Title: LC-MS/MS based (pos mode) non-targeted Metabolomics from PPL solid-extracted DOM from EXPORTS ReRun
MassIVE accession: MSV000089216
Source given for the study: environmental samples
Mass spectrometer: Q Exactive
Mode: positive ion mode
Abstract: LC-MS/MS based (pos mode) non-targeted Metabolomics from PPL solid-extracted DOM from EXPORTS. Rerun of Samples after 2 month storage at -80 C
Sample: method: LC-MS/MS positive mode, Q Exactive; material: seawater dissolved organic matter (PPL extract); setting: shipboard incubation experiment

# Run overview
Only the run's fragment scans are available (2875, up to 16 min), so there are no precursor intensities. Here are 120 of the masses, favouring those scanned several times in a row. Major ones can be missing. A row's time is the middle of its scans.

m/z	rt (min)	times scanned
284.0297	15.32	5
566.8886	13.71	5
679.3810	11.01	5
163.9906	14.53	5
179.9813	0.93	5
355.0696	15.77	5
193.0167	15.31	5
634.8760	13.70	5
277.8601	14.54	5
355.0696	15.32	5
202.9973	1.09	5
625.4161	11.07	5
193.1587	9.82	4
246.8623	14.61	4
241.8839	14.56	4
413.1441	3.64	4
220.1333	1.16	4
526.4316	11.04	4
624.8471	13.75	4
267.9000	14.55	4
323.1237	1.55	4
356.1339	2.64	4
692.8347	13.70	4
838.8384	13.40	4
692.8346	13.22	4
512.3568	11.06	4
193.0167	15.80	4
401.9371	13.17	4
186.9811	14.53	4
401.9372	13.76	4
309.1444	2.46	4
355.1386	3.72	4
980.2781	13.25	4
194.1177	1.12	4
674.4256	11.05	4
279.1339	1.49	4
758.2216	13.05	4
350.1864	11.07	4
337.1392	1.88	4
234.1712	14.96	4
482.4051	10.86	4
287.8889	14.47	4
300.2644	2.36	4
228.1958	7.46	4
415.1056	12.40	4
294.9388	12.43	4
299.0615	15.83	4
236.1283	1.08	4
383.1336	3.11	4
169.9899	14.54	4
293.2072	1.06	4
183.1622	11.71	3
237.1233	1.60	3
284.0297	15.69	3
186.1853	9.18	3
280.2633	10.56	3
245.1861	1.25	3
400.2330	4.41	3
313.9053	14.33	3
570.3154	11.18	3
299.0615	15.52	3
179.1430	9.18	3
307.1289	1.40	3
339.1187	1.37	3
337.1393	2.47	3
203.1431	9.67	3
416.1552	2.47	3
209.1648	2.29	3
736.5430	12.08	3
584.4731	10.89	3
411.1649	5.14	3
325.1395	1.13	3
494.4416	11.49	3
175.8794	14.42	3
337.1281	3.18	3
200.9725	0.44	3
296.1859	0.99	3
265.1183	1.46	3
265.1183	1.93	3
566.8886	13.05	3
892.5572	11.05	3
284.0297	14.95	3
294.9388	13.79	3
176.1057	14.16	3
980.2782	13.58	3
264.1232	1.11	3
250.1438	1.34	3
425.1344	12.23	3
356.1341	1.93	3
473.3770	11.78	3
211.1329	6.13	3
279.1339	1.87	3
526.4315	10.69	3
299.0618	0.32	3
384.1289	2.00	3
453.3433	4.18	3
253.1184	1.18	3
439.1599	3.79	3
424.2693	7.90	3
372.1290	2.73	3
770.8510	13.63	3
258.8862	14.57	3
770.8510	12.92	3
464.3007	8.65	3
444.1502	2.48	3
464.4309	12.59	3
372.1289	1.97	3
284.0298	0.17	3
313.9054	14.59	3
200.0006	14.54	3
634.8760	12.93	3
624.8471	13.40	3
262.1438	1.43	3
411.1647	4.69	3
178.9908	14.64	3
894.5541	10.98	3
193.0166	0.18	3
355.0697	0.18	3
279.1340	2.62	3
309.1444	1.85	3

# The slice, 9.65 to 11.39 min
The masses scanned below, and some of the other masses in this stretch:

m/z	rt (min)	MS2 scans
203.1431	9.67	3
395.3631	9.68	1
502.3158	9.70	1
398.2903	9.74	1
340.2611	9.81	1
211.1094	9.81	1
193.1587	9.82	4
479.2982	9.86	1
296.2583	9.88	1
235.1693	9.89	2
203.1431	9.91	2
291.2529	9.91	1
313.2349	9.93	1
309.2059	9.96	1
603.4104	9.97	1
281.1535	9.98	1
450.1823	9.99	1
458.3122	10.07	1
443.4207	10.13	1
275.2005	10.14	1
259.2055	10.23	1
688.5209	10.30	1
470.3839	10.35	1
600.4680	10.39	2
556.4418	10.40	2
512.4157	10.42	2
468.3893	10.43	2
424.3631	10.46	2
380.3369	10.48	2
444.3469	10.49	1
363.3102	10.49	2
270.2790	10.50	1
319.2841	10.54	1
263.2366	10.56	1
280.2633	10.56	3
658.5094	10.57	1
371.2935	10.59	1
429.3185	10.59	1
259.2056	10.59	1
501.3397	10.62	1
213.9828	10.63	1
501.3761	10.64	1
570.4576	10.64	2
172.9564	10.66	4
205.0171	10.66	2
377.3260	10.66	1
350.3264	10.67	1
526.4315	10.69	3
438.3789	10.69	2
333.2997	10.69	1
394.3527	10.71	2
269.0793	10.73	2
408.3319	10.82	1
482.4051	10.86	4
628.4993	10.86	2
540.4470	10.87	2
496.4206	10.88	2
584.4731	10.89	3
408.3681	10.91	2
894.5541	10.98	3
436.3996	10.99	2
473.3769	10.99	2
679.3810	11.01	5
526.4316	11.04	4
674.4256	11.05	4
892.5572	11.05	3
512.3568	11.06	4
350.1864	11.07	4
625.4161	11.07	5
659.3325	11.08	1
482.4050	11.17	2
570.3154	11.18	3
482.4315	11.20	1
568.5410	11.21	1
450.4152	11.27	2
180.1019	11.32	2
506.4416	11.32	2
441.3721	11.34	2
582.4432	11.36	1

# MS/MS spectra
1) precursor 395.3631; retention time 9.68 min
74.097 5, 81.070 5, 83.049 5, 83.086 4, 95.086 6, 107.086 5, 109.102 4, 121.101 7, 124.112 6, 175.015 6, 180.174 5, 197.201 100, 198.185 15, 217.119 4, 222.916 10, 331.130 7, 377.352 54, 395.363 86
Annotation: Ion formula probably C24H47N2O2+.
Peaks:
  m/z 74.097 C4H12N+
  m/z 81.070 C6H9+
  m/z 83.049 C5H7O+
  m/z 95.086 C7H11+
  m/z 107.086 C8H11+
  m/z 109.102 C8H13+
  m/z 121.101 C9H13+
  m/z 124.112 C8H14N+
  m/z 180.174 C12H22N+
  m/z 197.201 C12H25N2+ (loss of C12H22O2)
  m/z 395.363 C24H47N2O2+ precursor
Candidates for C24H46N2O2 [M+H]+, with the chance of each:
  1,14-diazacyclohexacosane-2,15-dione, O=C1CCCCCCCCCCCNC(=O)CCCCCCCCCCCN1: 35%
  other: 65%

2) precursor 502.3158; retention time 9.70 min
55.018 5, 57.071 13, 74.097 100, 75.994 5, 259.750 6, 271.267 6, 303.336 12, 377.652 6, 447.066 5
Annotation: Low-mass fragments fit 74.097 C4H12N+, 55.018 C3H3O+. Tentative formulas, best first: C29H44NO6+, score 0.22.

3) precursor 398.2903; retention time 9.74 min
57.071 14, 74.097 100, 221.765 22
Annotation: Ion formula probably C22H40NO5+.
Peaks:
  m/z 57.071 C4H9+
  m/z 74.097 C4H12N+

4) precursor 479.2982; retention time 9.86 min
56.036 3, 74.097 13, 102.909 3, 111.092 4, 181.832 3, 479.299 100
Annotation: Low-mass fragments fit 111.092 C6H11N2+, 74.097 C4H12N+.

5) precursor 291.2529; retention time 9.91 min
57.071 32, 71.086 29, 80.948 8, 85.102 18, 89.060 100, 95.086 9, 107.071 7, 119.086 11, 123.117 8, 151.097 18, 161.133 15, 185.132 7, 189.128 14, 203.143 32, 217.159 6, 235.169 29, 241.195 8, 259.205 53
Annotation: [M+H]+ of C16H34O4; a weak lead is 2-[2-(2-decoxyethoxy)ethoxy]ethanol, CCCCCCCCCCOCCOCCOCCO or something close to it.
Peaks:
  m/z 57.071 C4H9+
  m/z 71.086 C5H11+
  m/z 85.102 C6H13+
  m/z 95.086 C7H11+
  m/z 107.071 C4H11O3+ (loss of C12H24O)
  m/z 119.086 C9H11+
  m/z 123.117 C9H15+
  m/z 151.097 C6H15O4+ (loss of C10H20)
Candidates for C16H34O4 [M+H]+, with the chance of each:
  2-[2-(2-decoxyethoxy)ethoxy]ethanol, CCCCCCCCCCOCCOCCOCCO: 41%
  2-[2-[2-(8-methylnonoxy)ethoxy]ethoxy]ethanol, CC(C)CCCCCCCOCCOCCOCCO: 3%
  other: 56%

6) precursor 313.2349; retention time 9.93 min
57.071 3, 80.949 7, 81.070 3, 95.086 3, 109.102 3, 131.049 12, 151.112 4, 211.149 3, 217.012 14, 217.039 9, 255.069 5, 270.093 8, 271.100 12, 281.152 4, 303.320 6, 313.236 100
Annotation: Comes out with scan 5, and together they fit one molecule, C16H34O4, as [M+H]+ there and [M+Na]+ here. The ion is then C16H34NaO4+.

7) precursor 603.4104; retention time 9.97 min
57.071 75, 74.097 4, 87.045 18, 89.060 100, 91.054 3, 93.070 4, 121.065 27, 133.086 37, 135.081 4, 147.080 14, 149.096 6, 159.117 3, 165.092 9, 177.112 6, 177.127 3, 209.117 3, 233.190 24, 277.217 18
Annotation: [M+H]+ of C32H58O10; best candidate, uncertain: Igepal CA, CC(C)(C)CC(C)(C)c1ccc(OCCOCCOCCOCCOCCOCCOCCOCCOCCO)cc1. Likely class: Benzene and substituted derivatives.
Peaks:
  m/z 57.071 C4H9+
  m/z 87.045 C4H7O2+
  m/z 89.060 C4H9O2+
  m/z 93.070 C7H9+
  m/z 121.065 C8H9O+
  m/z 133.086 C6H13O3+
  m/z 147.080 C10H11O+
  m/z 149.096 C10H13O+
  m/z 165.092 C10H13O2+
  m/z 177.112 C8H17O4+
  m/z 233.190 C16H25O+
  m/z 277.217 C18H29O2+
Candidates for C32H58O10 [M+H]+, with the chance of each:
  Igepal CA, CC(C)(C)CC(C)(C)c1ccc(OCCOCCOCCOCCOCCOCCOCCOCCOCCO)cc1: 58%
  other: 42%

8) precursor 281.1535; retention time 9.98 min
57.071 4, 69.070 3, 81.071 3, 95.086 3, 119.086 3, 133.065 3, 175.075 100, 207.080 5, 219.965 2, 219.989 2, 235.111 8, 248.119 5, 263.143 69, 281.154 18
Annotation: C19H21O2+; most likely C19H20O2 as [M+H]+. No structure assigned.
Peaks:
  m/z 57.071 C4H9+
  m/z 175.075 C11H11O2+ (loss of C8H10)
  m/z 207.080 C15H11O+ (loss of C4H10O)
  m/z 235.111 C17H15O+ (loss of C2H6O)
  m/z 263.143 C19H19O+ (loss of H2O)
  m/z 281.154 C19H21O2+ precursor

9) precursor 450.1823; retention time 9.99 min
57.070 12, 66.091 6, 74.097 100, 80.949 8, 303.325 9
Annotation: Low-mass fragments fit 74.097 C4H12N+, 57.070 C4H9+.

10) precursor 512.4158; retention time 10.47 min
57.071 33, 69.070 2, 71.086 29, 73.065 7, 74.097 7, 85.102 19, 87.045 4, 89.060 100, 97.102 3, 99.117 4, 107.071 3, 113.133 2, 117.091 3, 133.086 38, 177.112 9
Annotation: [M+NH4]+ of C26H54O8; a weak lead is Dodecylheptaglycol, CCCCCCCCCCCCOCCOCCOCCOCCOCCOCCOCCO or something close to it.
Peaks:
  m/z 57.071 C4H9+
  m/z 71.086 C5H11+
  m/z 73.065 C4H9O+
  m/z 85.102 C6H13+
  m/z 89.060 C4H9O2+
  m/z 133.086 C6H13O3+
  m/z 177.112 C8H17O4+

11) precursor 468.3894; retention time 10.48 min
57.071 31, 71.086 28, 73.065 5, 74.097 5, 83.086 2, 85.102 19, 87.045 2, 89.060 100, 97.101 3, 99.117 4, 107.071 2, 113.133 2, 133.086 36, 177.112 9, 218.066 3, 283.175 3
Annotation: [M+NH4]+ of C24H50O7; a weak lead is Hexaethylene glycol monododecyl ether, CCCCCCCCCCCCOCCOCCOCCOCCOCCOCCO or something close to it.
Peaks:
  m/z 57.071 C4H9+
  m/z 71.086 C5H11+
  m/z 73.065 C4H9O+
  m/z 85.102 C6H13+

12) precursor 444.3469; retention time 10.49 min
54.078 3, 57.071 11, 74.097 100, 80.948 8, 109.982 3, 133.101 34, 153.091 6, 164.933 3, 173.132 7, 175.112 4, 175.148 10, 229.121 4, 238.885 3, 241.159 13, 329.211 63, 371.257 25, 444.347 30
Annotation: C28H46NO3+; most likely C28H45NO3 as [M+H]+. No structure assigned.
Peaks:
  m/z 57.071 C4H9+
  m/z 74.097 C4H12N+
  m/z 133.101 C10H13+
  m/z 153.091 C9H13O2+
  m/z 173.132 C13H17+
  m/z 175.112 C12H15O+
  m/z 175.148 C13H19+
  m/z 241.159 C17H21O+
  m/z 444.347 C28H46NO3+ precursor
Candidates for C28H45NO3 [M+H]+, with the chance of each:
  CC(C)CNC(=O)CCC(C)C1CCC2C3C(=O)CC4CC(=O)CCC4(C)C3CCC12C (in silico): 15%
  CC1CC2NC(=O)C=CC2(C)C2CCC3(C)C(C(C)CCC(=O)OC(C)(C)C)CCC3C12: 3%
  other: 82%

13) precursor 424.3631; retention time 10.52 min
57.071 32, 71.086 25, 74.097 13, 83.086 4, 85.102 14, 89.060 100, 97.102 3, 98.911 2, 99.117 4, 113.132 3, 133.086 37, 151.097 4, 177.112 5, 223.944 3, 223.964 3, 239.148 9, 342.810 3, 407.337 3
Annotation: [M+NH4]+ of C22H46O6; a weak lead is Laureth-5, CCCCCCCCCCCCOCCOCCOCCOCCOCCO or something close to it.
Peaks:
  m/z 57.071 C4H9+
  m/z 71.086 C5H11+
  m/z 83.086 C6H11+
  m/z 85.102 C6H13+
  m/z 99.117 C7H15+
  m/z 151.097 C6H15O4+

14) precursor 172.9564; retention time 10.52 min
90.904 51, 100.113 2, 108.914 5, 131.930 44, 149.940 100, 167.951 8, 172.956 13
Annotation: Reads as inorganic or metal-containing ion.

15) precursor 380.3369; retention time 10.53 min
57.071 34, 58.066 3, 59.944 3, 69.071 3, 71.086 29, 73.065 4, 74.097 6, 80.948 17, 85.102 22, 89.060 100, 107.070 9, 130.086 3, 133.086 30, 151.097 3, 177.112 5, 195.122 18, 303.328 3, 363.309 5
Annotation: [M+NH4]+ of C20H42O5; probably 3,6,9,12-Tetraoxatetracosan-1-ol, CCCCCCCCCCCCOCCOCCOCCOCCO or a near isomer.
Peaks:
  m/z 57.071 C4H9+
  m/z 71.086 C5H11+
  m/z 85.102 C6H13+
  m/z 107.070 C4H11O3+
  m/z 195.122 C8H19O5+ (loss of C12H27N)

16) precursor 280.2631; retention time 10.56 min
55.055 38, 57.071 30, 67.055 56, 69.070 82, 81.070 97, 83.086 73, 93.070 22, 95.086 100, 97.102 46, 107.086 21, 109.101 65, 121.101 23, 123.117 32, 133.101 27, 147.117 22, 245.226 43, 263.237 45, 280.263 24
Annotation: Tentatively the lipid FA 18:2 amide (C18H33NO, [M+H]+).
Peaks:
  m/z 55.055 C4H7+
  m/z 57.071 C4H9+
  m/z 67.055 C5H7+
  m/z 69.070 C5H9+
  m/z 81.070 C6H9+ (loss of C12H25NO)
  m/z 83.086 C6H11+ (loss of C12H23NO)
  m/z 93.070 C7H9+ (loss of C11H25NO)
  m/z 95.086 C7H11+ (loss of C11H23NO)
  m/z 97.102 C7H13+ (loss of C11H21NO)
  m/z 107.086 C8H11+ (loss of C10H23NO)
  m/z 109.101 C8H13+ (loss of C10H21NO)
  m/z 121.101 C9H13+ (loss of C9H21NO)
  m/z 123.117 C9H15+ (loss of C9H19NO)
  m/z 133.101 C10H13+
  m/z 147.117 C11H15+
  m/z 245.226 C18H29+ (loss of H2O + NH3)
  m/z 263.237 C18H31O+ (loss of NH3)
  m/z 280.263 C18H34NO+ precursor

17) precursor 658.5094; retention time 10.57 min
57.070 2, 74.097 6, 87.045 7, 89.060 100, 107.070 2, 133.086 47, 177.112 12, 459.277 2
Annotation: C33H72NO11+; most likely C33H68O11 as [M+NH4]+. No structure assigned. Likely class: Organooxygen compounds.
Peaks:
  m/z 87.045 C4H7O2+
  m/z 89.060 C4H9O2+
  m/z 133.086 C6H13O3+
  m/z 177.112 C8H17O4+
Candidates for C33H68O11 [M+NH4]+, with the chance of each:
  C13-Alcohol-10-ethoxylate, CCCCCCCCCCCCCOCCOCCOCCOCCOCCOCCOCCOCCOCCOCCO: 23%
  CCCCCCCCCCCC(C)OCCOCCOCCOCCOCCOCCOCCOCCOCCOCCO: 20%
  CC(C)CCCCCCCCCCOCCOCCOCCOCCOCCOCCOCCOCCOCCOCCO: 5%
  other: 52%

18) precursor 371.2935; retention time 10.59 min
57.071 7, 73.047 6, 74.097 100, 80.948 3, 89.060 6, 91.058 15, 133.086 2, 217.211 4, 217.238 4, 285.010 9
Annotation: Low-mass fragments fit 89.060 C4H9O2+, 74.097 C4H12N+.

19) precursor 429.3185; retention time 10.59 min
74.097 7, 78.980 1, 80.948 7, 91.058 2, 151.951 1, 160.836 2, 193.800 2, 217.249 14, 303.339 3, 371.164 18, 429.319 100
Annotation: Ion formula probably C22H46NaO6+. This ion alone may not settle the call.

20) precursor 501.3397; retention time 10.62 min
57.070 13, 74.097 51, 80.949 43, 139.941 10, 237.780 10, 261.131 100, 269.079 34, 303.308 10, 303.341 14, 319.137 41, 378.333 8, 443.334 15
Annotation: Ion formula probably C25H50NaO8+. This ion alone may not settle the call.

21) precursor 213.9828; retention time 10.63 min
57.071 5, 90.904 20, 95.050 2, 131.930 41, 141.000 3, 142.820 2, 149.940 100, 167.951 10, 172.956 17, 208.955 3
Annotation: Reads as inorganic or metal-containing ion.

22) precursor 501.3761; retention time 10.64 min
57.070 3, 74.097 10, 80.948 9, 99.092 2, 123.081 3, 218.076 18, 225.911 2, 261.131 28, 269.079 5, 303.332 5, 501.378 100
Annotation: C26H54NaO7+; most likely C26H54O7 as [M+Na]+. No structure assigned. A better scan would help confirm this.
Peaks:
  m/z 57.070 C4H9+
  m/z 123.081 C8H11O+
  m/z 261.131 C10H22NaO6+
  m/z 501.378 C26H54NaO7+ precursor
Candidates for C26H54O7 [M+Na]+, with the chance of each:
  CCCCCCCCCCCCCCC(O)COCCOCCOCCOCCOCCO: 23%
  3,6,9,12,15,18-Hexaoxadotriacontan-1-ol, CCCCCCCCCCCCCCOCCOCCOCCOCCOCCOCCO: 10%
  other: 67%

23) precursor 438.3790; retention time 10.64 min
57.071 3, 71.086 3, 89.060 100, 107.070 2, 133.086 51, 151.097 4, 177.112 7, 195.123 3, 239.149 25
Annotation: C23H52NO6+; most likely C23H48O6 as [M+NH4]+. No structure assigned. Likely class: Organooxygen compounds.
Peaks:
  m/z 151.097 C6H15O4+
  m/z 239.149 C10H23O6+ (loss of C13H29N)
Candidates for C23H48O6 [M+NH4]+, with the chance of each:
  2-[2-[2-[2-(2-tridecoxyethoxy)ethoxy]ethoxy]ethoxy]ethanol, CCCCCCCCCCCCCOCCOCCOCCOCCOCCO: 20%
  CCCCCCCCCCCC(C)OCCOCCOCCOCCOCCO (in silico): 11%
  other: 69%

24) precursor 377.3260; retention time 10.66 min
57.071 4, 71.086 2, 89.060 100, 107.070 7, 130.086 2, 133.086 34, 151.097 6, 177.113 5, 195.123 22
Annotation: [M+H]+ of C21H44O5; a weak lead is 2-[2-[2-(2-tridecoxyethoxy)ethoxy]ethoxy]ethanol, CCCCCCCCCCCCCOCCOCCOCCOCCO or something close to it.
Peaks:
  m/z 107.070 C4H11O3+
  m/z 151.097 C6H15O4+
  m/z 195.123 C8H19O5+ (loss of C13H26)

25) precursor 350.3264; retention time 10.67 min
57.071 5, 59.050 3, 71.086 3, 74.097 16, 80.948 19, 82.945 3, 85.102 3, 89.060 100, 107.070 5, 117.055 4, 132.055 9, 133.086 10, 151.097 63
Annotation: [M+NH4]+ of C19H40O4; a weak lead is 2-[2-(2-tridecoxyethoxy)ethoxy]ethanol, CCCCCCCCCCCCCOCCOCCOCCO or something close to it.
Peaks:
  m/z 57.071 C4H9+
  m/z 107.070 C4H11O3+
  m/z 151.097 C6H15O4+ (loss of C13H29N)

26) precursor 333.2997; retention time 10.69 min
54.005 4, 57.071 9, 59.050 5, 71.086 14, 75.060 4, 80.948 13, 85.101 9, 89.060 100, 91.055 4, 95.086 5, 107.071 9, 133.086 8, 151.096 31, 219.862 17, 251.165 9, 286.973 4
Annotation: Elutes with scan 25, and together they fit one molecule, C19H40O4, as [M+NH4]+ there and [M+H]+ here. [M+H]+ of C19H40O4; a weak lead is 2-[2-(2-tridecoxyethoxy)ethoxy]ethanol, CCCCCCCCCCCCCOCCOCCOCCO or something close to it.
Peaks:
  m/z 57.071 C4H9+
  m/z 59.050 C3H7O+
  m/z 71.086 C5H11+
  m/z 85.101 C6H13+
  m/z 91.055 C7H7+
  m/z 95.086 C7H11+
  m/z 107.071 C4H11O3+
  m/z 151.096 C6H15O4+ (loss of C13H26)

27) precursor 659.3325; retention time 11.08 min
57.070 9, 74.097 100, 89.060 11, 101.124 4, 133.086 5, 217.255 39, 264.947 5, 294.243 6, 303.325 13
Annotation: Low-mass fragments fit 133.086 C6H13O3+, 89.060 C4H9O2+, 74.097 C4H12N+, 57.070 C4H9+.

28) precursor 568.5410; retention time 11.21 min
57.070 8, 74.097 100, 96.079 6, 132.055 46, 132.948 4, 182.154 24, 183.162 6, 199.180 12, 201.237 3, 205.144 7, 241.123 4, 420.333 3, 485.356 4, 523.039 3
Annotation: Low-mass fragments fit 74.097 C4H12N+, 57.070 C4H9+.

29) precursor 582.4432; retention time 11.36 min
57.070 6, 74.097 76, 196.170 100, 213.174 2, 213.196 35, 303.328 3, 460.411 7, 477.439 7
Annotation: Low-mass fragments fit 74.097 C4H12N+, 57.070 C4H9+.

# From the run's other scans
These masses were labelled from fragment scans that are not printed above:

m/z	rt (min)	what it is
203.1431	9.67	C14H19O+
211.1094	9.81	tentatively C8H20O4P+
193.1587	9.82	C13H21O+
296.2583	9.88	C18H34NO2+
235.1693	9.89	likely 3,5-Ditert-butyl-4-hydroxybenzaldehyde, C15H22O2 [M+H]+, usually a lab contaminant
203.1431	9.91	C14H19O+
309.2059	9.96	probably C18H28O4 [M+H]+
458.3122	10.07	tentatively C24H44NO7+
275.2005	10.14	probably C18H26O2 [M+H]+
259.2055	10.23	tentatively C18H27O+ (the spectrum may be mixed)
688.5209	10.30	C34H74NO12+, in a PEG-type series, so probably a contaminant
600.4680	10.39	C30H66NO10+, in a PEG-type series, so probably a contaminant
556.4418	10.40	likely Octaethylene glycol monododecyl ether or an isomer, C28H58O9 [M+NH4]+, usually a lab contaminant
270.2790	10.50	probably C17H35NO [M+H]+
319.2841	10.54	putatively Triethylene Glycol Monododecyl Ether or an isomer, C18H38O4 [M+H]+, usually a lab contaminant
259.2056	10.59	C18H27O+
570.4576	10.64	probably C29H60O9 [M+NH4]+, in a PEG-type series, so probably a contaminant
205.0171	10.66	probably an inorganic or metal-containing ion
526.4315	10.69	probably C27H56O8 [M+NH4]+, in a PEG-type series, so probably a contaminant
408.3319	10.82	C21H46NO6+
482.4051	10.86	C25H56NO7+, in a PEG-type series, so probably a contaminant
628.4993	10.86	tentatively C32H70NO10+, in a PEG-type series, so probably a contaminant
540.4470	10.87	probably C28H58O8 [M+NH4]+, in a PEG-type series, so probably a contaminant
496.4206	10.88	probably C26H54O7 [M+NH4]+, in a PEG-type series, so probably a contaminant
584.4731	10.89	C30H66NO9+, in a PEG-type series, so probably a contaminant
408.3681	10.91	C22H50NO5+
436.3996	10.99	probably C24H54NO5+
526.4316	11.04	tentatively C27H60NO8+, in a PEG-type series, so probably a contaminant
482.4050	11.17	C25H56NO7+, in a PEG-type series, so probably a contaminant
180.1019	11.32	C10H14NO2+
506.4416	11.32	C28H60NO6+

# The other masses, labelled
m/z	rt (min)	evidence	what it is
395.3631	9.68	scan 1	tentatively C24H47N2O2+
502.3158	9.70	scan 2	not assigned
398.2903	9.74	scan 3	tentatively C22H40NO5+
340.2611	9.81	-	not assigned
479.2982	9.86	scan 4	not assigned
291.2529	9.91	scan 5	tentatively 2-[2-(2-decoxyethoxy)ethoxy]ethanol or an isomer, C16H34O4 [M+H]+, usually a lab contaminant
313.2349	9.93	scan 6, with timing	probably [M+Na]+ of the molecule that gives 291.2529 (tentatively 2-[2-(2-decoxyethoxy)ethoxy]ethanol or an isomer), usually a lab contaminant
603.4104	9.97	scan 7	tentatively Igepal CA, C32H58O10 [M+H]+, usually a lab contaminant
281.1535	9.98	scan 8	probably C19H20O2 [M+H]+
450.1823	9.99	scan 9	not assigned
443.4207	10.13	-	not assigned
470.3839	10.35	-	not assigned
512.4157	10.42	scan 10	tentatively Dodecylheptaglycol or an isomer, C26H54O8 [M+NH4]+, usually a lab contaminant
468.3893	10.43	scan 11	tentatively Hexaethylene glycol monododecyl ether or an isomer, C24H50O7 [M+NH4]+, usually a lab contaminant
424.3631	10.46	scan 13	tentatively Laureth-5 or an isomer, C22H46O6 [M+NH4]+, usually a lab contaminant
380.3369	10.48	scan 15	likely 3,6,9,12-Tetraoxatetracosan-1-ol or an isomer, C20H42O5 [M+NH4]+, usually a lab contaminant
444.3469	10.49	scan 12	probably C28H45NO3 [M+H]+
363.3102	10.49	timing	probably [M+H]+ of the molecule that gives 380.3369 (likely 3,6,9,12-Tetraoxatetracosan-1-ol or an isomer), usually a lab contaminant
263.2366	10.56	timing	probably [M+H-NH3]+ of the molecule that gives 280.2633 (tentatively FA 18:2 amide)
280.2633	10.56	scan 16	tentatively FA 18:2 amide, C18H33NO [M+H]+
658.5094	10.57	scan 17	probably C33H68O11 [M+NH4]+
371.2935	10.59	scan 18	not assigned
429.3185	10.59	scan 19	tentatively C22H46NaO6+
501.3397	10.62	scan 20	tentatively C25H50NaO8+
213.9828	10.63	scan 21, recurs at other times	probably an inorganic or metal-containing ion (perhaps background, or a peak's tail)
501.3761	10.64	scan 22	probably C26H54O7 [M+Na]+
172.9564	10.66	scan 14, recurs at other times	probably an inorganic or metal-containing ion (perhaps background, or a peak's tail)
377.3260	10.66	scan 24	tentatively 2-[2-[2-(2-tridecoxyethoxy)ethoxy]ethoxy]ethanol or an isomer, C21H44O5 [M+H]+, usually a lab contaminant
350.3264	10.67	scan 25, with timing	probably [M+NH4]+ of the molecule that gives 333.2997 (tentatively 2-[2-(2-tridecoxyethoxy)ethoxy]ethanol or an isomer), usually a lab contaminant
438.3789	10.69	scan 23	probably C23H48O6 [M+NH4]+, in a PEG-type series, so probably a contaminant
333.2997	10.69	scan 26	tentatively 2-[2-(2-tridecoxyethoxy)ethoxy]ethanol or an isomer, C19H40O4 [M+H]+, usually a lab contaminant
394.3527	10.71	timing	probably [M+NH4]+ of the molecule that gives 377.3260 (C21H44O5), usually a lab contaminant
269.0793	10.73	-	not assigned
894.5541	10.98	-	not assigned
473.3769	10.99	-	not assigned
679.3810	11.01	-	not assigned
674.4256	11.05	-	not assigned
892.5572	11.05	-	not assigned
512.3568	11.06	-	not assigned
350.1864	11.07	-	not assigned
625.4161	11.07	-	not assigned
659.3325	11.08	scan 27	not assigned
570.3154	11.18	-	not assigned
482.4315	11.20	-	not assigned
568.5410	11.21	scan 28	not assigned
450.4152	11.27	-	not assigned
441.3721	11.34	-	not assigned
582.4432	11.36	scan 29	not assigned

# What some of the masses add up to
- At 9.91 min, 2 masses probably come from one molecule, tentatively 2-[2-(2-decoxyethoxy)ethoxy]ethanol or an isomer (C16H34O4), usually a lab contaminant: 291.2529 [M+H]+ and 313.2349 [M+Na]+.
- At 10.48 min, 2 masses probably come from one molecule, likely 3,6,9,12-Tetraoxatetracosan-1-ol or an isomer (C20H42O5), usually a lab contaminant: 380.3369 [M+NH4]+ and 363.3102 [M+H]+.
- At 10.56 min, 2 masses probably come from one molecule, tentatively FA 18:2 amide (C18H33NO): 280.2633 [M+H]+ and 263.2366 [M+H-NH3]+.
- At 10.66 min, 2 masses probably come from one molecule, tentatively 2-[2-[2-(2-tridecoxyethoxy)ethoxy]ethoxy]ethanol or an isomer (C21H44O5), usually a lab contaminant: 377.3260 [M+H]+ and 394.3527 [M+NH4]+.
- At 10.69 min, 2 masses probably come from one molecule, tentatively 2-[2-(2-tridecoxyethoxy)ethoxy]ethanol or an isomer (C19H40O4), usually a lab contaminant: 333.2997 [M+H]+ and 350.3264 [M+NH4]+.